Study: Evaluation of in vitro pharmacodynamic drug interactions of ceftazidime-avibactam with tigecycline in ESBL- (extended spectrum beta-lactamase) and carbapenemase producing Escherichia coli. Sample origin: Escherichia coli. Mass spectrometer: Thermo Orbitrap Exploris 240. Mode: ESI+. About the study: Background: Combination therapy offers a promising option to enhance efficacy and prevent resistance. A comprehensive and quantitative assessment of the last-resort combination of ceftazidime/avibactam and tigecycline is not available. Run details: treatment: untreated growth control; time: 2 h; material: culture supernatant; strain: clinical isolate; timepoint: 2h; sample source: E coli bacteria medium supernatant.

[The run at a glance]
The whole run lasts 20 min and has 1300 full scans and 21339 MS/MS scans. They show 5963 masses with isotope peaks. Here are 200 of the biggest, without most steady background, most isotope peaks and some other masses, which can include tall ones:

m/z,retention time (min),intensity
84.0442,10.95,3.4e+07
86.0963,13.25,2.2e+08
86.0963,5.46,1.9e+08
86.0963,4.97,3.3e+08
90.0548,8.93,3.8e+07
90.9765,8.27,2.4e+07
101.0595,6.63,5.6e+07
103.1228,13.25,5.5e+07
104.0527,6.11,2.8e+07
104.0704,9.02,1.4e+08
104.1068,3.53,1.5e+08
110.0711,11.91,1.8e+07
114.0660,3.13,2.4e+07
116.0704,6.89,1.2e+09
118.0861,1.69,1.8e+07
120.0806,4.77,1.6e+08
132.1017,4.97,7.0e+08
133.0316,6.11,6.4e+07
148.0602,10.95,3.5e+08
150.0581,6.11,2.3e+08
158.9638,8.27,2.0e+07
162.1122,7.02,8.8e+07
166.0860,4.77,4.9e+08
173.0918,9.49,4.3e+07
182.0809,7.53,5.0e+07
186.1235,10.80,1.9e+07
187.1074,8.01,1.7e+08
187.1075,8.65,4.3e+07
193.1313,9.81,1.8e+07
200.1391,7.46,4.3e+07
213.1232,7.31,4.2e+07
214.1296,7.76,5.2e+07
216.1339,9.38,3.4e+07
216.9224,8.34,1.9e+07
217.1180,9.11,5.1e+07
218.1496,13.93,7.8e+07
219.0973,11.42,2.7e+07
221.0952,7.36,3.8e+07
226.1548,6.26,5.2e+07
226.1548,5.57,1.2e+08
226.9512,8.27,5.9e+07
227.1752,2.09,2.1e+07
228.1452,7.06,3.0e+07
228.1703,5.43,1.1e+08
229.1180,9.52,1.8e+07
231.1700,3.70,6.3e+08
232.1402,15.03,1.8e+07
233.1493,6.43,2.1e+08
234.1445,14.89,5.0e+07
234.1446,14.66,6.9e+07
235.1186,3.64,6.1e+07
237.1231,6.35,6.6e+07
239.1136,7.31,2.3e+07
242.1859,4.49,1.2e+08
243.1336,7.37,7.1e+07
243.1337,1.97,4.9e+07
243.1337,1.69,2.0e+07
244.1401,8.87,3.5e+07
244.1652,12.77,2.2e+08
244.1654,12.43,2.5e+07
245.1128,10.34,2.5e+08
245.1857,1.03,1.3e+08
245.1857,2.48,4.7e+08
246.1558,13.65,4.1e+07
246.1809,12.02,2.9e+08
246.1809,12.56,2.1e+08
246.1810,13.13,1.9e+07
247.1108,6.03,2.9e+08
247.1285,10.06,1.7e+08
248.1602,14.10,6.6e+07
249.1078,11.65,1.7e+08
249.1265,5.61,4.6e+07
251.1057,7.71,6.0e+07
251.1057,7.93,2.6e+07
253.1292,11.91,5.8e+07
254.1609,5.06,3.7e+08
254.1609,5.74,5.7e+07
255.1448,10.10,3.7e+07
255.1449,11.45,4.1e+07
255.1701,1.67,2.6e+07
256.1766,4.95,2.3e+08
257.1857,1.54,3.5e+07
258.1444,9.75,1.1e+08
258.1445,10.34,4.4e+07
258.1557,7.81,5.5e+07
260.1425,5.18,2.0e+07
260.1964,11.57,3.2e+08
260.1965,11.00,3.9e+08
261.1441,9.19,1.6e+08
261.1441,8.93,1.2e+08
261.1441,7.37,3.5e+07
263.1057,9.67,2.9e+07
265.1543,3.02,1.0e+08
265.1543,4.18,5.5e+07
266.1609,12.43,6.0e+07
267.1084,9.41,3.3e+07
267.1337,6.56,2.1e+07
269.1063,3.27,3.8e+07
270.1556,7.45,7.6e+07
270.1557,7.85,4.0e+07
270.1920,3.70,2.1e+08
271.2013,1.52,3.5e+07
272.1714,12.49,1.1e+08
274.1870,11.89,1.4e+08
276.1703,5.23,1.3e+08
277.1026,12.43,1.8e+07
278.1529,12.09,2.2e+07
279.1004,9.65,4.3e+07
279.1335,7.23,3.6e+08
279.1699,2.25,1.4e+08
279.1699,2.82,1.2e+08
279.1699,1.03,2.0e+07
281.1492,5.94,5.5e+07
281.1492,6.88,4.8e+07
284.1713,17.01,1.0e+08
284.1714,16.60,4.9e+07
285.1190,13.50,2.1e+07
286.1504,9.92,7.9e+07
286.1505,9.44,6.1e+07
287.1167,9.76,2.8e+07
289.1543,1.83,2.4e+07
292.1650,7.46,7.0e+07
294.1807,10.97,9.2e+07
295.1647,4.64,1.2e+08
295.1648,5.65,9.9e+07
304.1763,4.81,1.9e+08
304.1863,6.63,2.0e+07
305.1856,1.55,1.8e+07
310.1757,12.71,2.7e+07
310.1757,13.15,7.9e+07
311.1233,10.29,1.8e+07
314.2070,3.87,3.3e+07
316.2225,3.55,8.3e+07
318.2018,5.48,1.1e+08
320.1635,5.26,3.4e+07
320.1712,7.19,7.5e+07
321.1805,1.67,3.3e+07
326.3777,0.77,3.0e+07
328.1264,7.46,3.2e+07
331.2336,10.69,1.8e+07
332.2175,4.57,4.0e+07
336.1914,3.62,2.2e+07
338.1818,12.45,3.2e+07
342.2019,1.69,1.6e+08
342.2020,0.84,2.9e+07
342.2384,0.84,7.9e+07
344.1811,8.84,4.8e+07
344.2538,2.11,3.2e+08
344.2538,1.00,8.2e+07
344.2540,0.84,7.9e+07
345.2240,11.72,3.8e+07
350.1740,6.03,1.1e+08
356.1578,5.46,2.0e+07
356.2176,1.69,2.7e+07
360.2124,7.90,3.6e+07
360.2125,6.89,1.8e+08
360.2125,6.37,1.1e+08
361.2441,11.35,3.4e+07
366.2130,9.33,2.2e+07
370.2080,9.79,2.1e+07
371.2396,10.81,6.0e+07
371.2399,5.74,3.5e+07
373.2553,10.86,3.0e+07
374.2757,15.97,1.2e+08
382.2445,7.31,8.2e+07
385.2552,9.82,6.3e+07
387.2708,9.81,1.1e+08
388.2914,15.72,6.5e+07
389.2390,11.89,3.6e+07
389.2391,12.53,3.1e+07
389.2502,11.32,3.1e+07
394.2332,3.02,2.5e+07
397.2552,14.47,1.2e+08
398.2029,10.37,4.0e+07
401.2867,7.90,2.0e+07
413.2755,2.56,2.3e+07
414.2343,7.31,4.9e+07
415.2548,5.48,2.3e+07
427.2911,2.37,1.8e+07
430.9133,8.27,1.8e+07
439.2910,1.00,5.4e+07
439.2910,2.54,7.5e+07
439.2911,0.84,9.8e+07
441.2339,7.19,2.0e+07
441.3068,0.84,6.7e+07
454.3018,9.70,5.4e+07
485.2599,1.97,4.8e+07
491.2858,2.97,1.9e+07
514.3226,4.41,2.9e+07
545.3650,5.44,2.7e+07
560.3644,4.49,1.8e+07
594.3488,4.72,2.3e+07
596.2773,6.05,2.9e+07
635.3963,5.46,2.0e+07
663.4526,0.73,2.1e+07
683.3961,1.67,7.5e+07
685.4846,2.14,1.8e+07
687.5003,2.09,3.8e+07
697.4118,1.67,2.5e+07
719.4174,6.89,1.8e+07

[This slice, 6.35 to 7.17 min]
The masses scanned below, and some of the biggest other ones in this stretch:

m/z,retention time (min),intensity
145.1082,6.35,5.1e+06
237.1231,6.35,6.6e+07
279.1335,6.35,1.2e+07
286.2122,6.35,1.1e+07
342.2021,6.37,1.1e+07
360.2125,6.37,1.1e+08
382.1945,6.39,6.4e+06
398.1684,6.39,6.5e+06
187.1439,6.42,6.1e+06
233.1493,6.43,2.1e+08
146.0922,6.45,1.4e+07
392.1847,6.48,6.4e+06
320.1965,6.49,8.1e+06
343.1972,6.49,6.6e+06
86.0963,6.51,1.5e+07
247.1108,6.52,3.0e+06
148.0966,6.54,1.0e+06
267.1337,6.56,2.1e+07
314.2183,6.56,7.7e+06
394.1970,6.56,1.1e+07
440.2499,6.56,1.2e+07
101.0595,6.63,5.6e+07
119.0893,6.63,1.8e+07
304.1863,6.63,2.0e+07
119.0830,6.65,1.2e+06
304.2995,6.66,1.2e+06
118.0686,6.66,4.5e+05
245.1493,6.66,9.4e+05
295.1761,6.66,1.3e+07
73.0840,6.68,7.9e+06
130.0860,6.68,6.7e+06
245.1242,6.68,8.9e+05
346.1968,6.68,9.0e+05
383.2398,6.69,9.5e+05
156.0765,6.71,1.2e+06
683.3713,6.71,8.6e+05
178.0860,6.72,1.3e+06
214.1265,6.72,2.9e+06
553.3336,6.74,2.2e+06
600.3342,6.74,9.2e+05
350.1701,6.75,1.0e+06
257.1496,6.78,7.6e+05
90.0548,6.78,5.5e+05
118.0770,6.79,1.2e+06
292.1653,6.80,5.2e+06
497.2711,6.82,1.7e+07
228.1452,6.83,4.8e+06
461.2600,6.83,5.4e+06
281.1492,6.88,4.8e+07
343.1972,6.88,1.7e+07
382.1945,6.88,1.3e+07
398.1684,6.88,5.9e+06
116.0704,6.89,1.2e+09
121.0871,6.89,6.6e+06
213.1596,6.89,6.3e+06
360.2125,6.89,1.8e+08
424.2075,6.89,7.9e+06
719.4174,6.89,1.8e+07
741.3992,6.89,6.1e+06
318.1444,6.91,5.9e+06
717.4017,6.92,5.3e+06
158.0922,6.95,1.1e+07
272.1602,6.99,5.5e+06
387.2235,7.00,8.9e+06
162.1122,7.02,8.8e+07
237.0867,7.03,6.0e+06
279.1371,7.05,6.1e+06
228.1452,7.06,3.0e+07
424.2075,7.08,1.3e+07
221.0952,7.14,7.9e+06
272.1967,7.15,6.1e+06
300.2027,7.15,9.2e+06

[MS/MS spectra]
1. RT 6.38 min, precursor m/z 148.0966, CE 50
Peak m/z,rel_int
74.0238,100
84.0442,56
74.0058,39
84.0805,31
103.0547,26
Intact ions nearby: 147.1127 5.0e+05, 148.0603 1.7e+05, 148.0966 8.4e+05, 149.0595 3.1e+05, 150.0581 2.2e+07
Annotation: Fragment formulas: 84.0442 C4H6NO+, 74.0238 C2H4NO2+. Composition C6H14NO3+; not identified further. Estimated probability 1.00.

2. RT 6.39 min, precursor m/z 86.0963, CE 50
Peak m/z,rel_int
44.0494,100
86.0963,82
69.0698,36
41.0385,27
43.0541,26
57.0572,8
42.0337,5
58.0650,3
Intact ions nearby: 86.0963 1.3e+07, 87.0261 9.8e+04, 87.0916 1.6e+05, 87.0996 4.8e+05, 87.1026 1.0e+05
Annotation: Peaks explained: 69.0698 C5H9+, 44.0494 C2H6N+, 41.0385 C3H5+. Composition C5H12N+; not identified further. Possibly formed in the source. Estimated probability 1.00.

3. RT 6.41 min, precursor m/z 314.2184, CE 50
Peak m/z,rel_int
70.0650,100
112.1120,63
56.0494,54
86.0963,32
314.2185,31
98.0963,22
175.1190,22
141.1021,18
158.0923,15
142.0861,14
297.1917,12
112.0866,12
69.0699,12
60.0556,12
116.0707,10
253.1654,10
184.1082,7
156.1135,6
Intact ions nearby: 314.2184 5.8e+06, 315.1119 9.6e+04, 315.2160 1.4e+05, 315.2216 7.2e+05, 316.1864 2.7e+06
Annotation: Fragment formulas: 112.1120 C7H14N+, 70.0650 C4H8N+, 56.0494 C3H6N+. C14H28N5O3+; most likely C14H27N5O3 as [M+H]+. No structure assigned. Estimated probability 0.82. Likely class: Carboxylic acids and derivatives.

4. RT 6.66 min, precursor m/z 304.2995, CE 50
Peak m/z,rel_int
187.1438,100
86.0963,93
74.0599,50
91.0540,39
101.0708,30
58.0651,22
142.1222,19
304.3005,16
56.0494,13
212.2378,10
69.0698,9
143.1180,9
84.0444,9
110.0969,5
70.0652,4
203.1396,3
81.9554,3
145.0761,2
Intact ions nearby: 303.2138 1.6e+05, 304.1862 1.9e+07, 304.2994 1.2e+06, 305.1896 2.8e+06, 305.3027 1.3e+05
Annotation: Fragments: 212.2378 C14H30N+, 91.0540 C7H7+, 86.0963 C5H12N+, 69.0698 C5H9+, 58.0651 C3H8N+, 56.0494 C3H6N+. Composition C21H38N+; not identified further. Some main peaks are unassigned, so the spectrum may be mixed. The spectrum may be mixed.

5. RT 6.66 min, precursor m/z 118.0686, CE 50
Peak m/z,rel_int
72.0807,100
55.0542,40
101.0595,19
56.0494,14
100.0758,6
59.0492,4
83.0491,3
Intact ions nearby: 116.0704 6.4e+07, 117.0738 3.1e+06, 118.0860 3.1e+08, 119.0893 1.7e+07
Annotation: Fragments: 72.0807 C4H10N+, 56.0494 C3H6N+, 55.0542 C4H7+. Best ion formula, uncertain: C5H12NS+. Estimated probability 0.61. The spectrum may be mixed.

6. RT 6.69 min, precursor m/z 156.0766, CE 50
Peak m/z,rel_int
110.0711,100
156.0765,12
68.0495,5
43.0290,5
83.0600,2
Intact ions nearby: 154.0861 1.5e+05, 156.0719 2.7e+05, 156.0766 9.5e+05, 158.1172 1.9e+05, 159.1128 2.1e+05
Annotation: Fragment formulas: 110.0711 C5H8N3+, 68.0495 C4H6N+. C6H10N3O2+; most likely C6H9N3O2 as [M+H]+. No structure assigned. Estimated probability 0.85.
Possible structures for C6H9N3O2 [M+H]+ (probability):
histidine, NC(Cc1c[nH]cn1)C(=O)O (37%)
none of these (63%)

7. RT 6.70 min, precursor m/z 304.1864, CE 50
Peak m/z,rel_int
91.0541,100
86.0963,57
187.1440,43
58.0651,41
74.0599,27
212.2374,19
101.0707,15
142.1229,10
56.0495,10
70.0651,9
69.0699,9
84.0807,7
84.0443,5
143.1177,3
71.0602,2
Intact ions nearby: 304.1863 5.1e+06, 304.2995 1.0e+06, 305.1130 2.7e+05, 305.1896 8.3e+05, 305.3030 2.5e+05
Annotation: Peaks explained: 187.1440 C9H19N2O2+, 91.0541 C7H7+, 86.0963 C5H12N+, 58.0651 C3H8N+. Tentatively Thr-Ile-Ala, CCC(C)C(NC(=O)C(N)C(C)O)C(=O)NC(C)C(=O)O or a related isomer (C13H25N3O5, [M+H]+). Estimated probability 0.61.

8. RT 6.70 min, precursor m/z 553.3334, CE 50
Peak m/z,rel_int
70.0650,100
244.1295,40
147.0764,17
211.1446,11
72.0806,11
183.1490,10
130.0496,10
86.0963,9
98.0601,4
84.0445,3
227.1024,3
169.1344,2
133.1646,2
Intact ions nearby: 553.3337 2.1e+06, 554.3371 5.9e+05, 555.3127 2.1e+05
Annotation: Tentatively CC(C)CC(N)C(=O)N1CCCC1C(=O)NC(C(=O)N1CCCC1C(=O)NC(CCC(N)=O)C(=O)O)C(C)C or a related isomer (C26H44N6O7, [M+H]+). Estimated probability 0.54.

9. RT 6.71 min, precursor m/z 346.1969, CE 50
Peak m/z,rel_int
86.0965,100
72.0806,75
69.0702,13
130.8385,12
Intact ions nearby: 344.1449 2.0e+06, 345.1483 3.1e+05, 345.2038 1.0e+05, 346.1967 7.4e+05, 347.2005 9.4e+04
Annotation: Tentatively Ile-Val-Asp, CCC(C)C(N)C(=O)NC(C(=O)NC(CC(=O)O)C(=O)O)C(C)C or a related isomer (C15H27N3O6, [M+H]+). Estimated probability 0.50.

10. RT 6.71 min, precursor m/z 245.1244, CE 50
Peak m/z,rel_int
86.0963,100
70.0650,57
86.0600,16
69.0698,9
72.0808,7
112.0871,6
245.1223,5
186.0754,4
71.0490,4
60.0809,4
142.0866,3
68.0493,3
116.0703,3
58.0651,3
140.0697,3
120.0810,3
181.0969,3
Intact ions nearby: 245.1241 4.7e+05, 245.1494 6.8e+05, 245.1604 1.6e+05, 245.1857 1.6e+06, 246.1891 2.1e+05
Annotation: Peaks explained: 112.0871 C5H10N3+, 86.0963 C5H12N+, 86.0600 C4H8NO+, 72.0808 C4H10N+, 70.0650 C4H8N+, 69.0698 C5H9+. C9H17N4O4+; most likely C9H16N4O4 as [M+H]+. No structure assigned. Estimated probability 0.80. The spectrum may be mixed.

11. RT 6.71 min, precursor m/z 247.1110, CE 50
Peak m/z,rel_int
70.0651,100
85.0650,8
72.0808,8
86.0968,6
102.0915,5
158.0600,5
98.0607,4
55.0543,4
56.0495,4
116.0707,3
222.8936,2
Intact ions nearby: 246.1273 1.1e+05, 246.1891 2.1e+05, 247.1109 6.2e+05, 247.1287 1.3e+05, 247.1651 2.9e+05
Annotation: Assigned ions: 102.0915 C5H12NO+, 98.0607 C5H8NO+, 86.0968 C5H12N+, 85.0650 C5H9O+, 72.0808 C4H10N+, 70.0651 C4H8N+. [M+H]+ of C10H18N2O3S; probably Methionylproline, CSCCC(N)C(=O)N1CCCC1C(=O)O or a near isomer. Estimated probability 0.71.

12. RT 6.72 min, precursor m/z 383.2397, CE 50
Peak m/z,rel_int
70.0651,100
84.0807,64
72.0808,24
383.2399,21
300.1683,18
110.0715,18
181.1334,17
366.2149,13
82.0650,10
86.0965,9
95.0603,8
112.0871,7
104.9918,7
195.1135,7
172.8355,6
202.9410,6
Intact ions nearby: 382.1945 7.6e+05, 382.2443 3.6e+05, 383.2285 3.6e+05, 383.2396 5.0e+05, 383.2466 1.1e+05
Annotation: Fragment formulas: 181.1334 C10H17N2O+, 110.0715 C5H8N3+, 84.0807 C5H10N+, 82.0650 C5H8N+, 72.0808 C4H10N+, 70.0651 C4H8N+. C17H31N6O4+; most likely C17H30N6O4 as [M+H]+. No structure assigned. Estimated probability 0.83. The spectrum may be mixed.

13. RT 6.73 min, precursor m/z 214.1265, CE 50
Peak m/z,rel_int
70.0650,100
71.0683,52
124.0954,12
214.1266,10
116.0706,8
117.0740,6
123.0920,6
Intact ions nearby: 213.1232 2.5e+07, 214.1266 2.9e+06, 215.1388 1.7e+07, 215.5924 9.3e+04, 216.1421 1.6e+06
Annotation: Tentatively Pro-Pro, O=C(O)C1CCCN1C(=O)C1CCCN1 or a related isomer (C10H16N2O3, [M+H]+). What was isolated is the M+1 isotope of that ion. Estimated probability 0.53.

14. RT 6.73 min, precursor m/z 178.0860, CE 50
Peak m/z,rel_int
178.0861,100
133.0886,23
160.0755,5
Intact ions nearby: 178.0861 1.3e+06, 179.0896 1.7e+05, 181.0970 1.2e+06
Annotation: C10H12NO2+; most likely C10H11NO2 as [M+H]+. No structure assigned. Estimated probability 0.90.
Possible structures for C10H11NO2 [M+H]+ (probability):
2-(5-cyclopropyl-3-pyridinyl)acetic acid, O=C(O)Cc1cncc(C2CC2)c1 (15%)
none of these (85%)

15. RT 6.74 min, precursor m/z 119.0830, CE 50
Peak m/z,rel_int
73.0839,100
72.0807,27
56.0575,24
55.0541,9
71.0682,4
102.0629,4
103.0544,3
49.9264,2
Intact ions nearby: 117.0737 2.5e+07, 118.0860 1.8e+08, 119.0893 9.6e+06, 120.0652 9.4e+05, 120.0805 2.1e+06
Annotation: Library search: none. No confident formula. Low-mass fragments fit 72.0807 C4H10N+, 55.0541 C4H7+. The spectrum may be mixed.

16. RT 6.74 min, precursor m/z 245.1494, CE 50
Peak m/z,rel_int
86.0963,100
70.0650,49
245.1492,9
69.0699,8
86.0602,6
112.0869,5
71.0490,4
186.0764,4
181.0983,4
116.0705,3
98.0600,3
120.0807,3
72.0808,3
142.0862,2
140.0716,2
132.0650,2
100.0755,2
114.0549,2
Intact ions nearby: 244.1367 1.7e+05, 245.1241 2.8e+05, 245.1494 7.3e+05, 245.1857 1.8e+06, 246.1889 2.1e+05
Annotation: Fragments: 186.0764 C8H12NO4+, 86.0963 C5H12N+, 86.0602 C4H8NO+, 71.0490 C4H7O+, 70.0650 C4H8N+, 69.0699 C5H9+. C11H21N2O4+; most likely C11H20N2O4 as [M+H]+. No structure assigned. Estimated probability 0.86. Likely class: Carboxylic acids and derivatives. The spectrum may be mixed.

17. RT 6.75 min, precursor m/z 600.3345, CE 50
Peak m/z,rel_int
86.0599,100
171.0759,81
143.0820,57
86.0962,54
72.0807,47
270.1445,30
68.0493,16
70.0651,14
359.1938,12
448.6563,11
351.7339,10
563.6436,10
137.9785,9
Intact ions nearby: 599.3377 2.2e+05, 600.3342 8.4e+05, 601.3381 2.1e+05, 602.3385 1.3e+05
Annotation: Fragments: 171.0759 C7H11N2O3+, 143.0820 C6H11N2O2+, 86.0599 C4H8NO+. C26H46N7O9+; most likely C26H45N7O9 as [M+H]+. No structure assigned. Estimated probability 0.89.

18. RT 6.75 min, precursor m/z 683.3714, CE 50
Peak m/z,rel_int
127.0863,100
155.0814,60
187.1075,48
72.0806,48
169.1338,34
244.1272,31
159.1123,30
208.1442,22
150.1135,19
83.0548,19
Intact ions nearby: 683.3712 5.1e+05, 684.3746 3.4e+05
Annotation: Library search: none. No confident formula. Low-mass fragments fit 169.1338 C9H17N2O+, 159.1123 C7H15N2O2+, 155.0814 C7H11N2O2+, 127.0863 C6H11N2O+, 72.0806 C4H10N+.

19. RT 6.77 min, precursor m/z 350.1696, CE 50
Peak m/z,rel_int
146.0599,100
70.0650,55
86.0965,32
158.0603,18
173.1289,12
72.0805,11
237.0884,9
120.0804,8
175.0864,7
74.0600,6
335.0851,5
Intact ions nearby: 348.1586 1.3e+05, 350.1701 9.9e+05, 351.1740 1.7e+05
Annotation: Fragment formulas: 173.1289 C8H17N2O2+, 158.0603 C10H8NO+, 146.0599 C9H8NO+, 86.0965 C5H12N+, 72.0805 C4H10N+, 70.0650 C4H8N+. Best ion formula, uncertain: C17H24N3O5+. Estimated probability 0.53.

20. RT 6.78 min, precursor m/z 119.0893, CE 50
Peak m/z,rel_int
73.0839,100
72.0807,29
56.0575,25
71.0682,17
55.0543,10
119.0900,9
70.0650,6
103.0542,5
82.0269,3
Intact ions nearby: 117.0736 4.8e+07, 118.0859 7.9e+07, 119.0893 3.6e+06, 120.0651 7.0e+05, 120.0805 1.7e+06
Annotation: Composition C5H12NO2+; not identified further. What was isolated is the M+1 isotope of that ion.

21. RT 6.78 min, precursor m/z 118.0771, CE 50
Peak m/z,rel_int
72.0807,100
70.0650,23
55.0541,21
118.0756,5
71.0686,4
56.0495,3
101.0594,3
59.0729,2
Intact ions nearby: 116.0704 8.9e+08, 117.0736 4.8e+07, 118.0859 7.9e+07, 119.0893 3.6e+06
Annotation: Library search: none. No confident formula. Low-mass fragments fit 55.0541 C4H7+. The spectrum may be mixed.

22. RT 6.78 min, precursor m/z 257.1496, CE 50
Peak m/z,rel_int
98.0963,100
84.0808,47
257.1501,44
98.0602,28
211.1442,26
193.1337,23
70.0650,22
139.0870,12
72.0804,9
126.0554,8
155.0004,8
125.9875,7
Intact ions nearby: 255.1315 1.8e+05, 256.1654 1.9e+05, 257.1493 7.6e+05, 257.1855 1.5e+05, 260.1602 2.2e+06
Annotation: Peaks explained: 98.0963 C6H12N+, 98.0602 C5H8NO+, 84.0808 C5H10N+. C12H21N2O4+; most likely C12H20N2O4 as [M+H]+. No structure assigned. Estimated probability 0.73. Likely class: Carboxylic acids and derivatives.
Possible structures for C12H20N2O4 [M+H]+ (probability):
CCC(C)C(NC(=O)CN1CCCC1=O)C(=O)O (10%)
CC(C)CC(NC(=O)C1CCCN1C=O)C(=O)O (in silico) (6%)
CCC(C)C(NC(=O)C1CCCN1C=O)C(=O)O (in silico) (5%)
CC(C)CC(NC(=O)CN1CCCC1=O)C(=O)O (3%)
none of these (76%)

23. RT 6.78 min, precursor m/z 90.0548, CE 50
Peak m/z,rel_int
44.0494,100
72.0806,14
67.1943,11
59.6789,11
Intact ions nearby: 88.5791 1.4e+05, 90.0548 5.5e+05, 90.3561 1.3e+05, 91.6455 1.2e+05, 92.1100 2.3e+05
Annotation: [M+H]+ of C3H7NO2; best candidate, uncertain: Alanine, CC(N)C(=O)O. Estimated probability 0.51. Likely class: Carboxylic acids and derivatives.
Possible structures for C3H7NO2 [M+H]+ (probability):
Alanine, CC(N)C(=O)O (51%)
Sarcosine, CNCC(=O)O (13%)
none of these (36%)

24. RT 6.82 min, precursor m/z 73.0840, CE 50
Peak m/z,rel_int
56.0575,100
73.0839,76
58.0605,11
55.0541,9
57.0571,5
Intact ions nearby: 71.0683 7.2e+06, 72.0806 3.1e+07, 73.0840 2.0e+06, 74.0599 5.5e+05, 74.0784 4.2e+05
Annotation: Composition C4H10N+; not identified further. What was isolated is the M+1 isotope of that ion.

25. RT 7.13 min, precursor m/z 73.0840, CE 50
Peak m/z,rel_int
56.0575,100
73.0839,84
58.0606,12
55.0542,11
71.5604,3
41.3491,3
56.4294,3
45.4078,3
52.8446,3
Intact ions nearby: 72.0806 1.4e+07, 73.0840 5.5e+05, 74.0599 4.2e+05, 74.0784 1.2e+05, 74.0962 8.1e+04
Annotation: Composition C4H10N+; not identified further. What was isolated is the M+1 isotope of that ion.

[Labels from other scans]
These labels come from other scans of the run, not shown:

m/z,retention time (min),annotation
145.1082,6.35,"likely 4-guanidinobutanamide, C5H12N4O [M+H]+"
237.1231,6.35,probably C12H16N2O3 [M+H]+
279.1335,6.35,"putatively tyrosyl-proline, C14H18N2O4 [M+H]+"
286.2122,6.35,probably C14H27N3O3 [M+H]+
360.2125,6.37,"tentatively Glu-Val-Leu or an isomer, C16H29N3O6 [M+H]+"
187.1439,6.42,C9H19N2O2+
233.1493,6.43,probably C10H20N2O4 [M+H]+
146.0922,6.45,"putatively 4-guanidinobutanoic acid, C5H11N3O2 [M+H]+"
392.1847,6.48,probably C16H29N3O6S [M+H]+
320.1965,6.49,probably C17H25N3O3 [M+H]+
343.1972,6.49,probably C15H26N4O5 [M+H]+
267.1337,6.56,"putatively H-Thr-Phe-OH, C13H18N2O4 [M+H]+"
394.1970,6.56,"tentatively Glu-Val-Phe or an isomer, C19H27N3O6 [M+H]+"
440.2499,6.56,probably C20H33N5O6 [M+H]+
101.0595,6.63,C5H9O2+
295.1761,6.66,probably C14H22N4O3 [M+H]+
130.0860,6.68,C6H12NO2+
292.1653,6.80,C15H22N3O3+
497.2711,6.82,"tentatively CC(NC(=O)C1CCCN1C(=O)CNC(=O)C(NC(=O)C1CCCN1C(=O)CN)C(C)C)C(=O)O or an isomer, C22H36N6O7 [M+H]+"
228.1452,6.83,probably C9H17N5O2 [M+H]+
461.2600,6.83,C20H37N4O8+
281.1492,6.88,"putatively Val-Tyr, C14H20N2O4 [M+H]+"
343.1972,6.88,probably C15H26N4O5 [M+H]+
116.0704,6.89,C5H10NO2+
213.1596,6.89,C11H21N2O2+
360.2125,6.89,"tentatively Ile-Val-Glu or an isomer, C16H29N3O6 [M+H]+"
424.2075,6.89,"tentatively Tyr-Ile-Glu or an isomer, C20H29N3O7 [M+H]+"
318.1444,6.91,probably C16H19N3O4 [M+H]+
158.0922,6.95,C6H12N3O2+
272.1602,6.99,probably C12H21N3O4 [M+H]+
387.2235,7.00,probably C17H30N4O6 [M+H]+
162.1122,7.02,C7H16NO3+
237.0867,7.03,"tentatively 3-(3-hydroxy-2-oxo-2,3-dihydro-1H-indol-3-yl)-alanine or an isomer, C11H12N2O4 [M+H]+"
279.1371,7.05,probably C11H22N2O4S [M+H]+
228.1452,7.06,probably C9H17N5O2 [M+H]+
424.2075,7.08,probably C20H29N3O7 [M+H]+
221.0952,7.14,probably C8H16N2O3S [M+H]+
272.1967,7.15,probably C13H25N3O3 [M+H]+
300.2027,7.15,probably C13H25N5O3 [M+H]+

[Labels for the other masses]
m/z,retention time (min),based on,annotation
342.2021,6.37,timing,probably [M+H-H2O]+ of the molecule that gives 360.2125 (tentatively Glu-Val-Leu or an isomer)
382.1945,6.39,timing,probably [M+Na]+ of the molecule that gives 360.2125 (tentatively Glu-Val-Leu or an isomer)
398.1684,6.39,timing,probably [M+K]+ of the molecule that gives 360.2125 (tentatively Glu-Val-Leu or an isomer)
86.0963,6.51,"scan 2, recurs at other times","C5H12N+ (perhaps background, or a peak's tail)"
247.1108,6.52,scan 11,"likely Methionylproline or an isomer, C10H18N2O3S [M+H]+"
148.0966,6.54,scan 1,C6H14NO3+
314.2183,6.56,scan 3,probably C14H27N5O3 [M+H]+
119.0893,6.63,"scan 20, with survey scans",probably an isotope peak of 118.0860
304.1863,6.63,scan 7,"tentatively Thr-Ile-Ala or an isomer, C13H25N3O5 [M+H]+"
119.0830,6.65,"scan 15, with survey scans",probably an isotope peak of 118.0860
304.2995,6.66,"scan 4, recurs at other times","probably C21H38N+ (the spectrum may be mixed) (perhaps background, or a peak's tail)"
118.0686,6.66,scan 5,tentatively C5H12NS+ (the spectrum may be mixed)
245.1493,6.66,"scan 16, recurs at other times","probably C11H20N2O4 [M+H]+ (the spectrum may be mixed) (perhaps background, or a peak's tail)"
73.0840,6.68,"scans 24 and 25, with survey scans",probably an isotope peak of 72.0806
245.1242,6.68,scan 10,probably C9H16N4O4 [M+H]+ (the spectrum may be mixed)
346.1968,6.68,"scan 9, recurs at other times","tentatively Ile-Val-Asp or an isomer, C15H27N3O6 [M+H]+ (perhaps background, or a peak's tail)"
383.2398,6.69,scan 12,probably C17H30N6O4 [M+H]+ (the spectrum may be mixed)
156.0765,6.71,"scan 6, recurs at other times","probably C6H9N3O2 [M+H]+ (perhaps background, or a peak's tail)"
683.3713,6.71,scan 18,not assigned
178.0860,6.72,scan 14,probably C10H11NO2 [M+H]+
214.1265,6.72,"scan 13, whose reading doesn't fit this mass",not assigned
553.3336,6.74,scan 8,"tentatively CC(C)CC(N)C(=O)N1CCCC1C(=O)NC(C(=O)N1CCCC1C(=O)NC(CCC(N)=O)C(=O)O)C(C)C or an isomer, C26H44N6O7 [M+H]+"
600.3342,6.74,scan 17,probably C26H45N7O9 [M+H]+
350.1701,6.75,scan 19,tentatively C17H24N3O5+
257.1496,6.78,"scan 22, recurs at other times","probably C12H20N2O4 [M+H]+ (perhaps background, or a peak's tail)"
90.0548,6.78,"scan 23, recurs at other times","tentatively Alanine, C3H7NO2 [M+H]+ (perhaps background, or a peak's tail)"
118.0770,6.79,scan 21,not assigned
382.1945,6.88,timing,probably [M+Na]+ of the molecule that gives 360.2125 (tentatively Ile-Val-Glu or an isomer)
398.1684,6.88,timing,probably [M+K]+ of the molecule that gives 360.2125 (tentatively Ile-Val-Glu or an isomer)
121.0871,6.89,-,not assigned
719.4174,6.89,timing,probably [2M+H]+ of the molecule that gives 360.2125 (tentatively Ile-Val-Glu or an isomer)
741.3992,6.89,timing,probably [2M+Na]+ of the molecule that gives 360.2125 (tentatively Ile-Val-Glu or an isomer)
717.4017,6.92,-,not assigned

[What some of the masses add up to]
- At 6.37 min, 4 masses probably come from one molecule, tentatively Glu-Val-Leu or an isomer (C16H29N3O6): 360.2125 [M+H]+, 382.1945 [M+Na]+, 398.1684 [M+K]+ and 342.2021 [M+H-H2O]+.
- At 6.89 min, 5 masses probably come from one molecule, tentatively Ile-Val-Glu or an isomer (C16H29N3O6): 360.2125 [M+H]+, 382.1945 [M+Na]+, 398.1684 [M+K]+, 719.4174 [2M+H]+ and 741.3992 [2M+Na]+.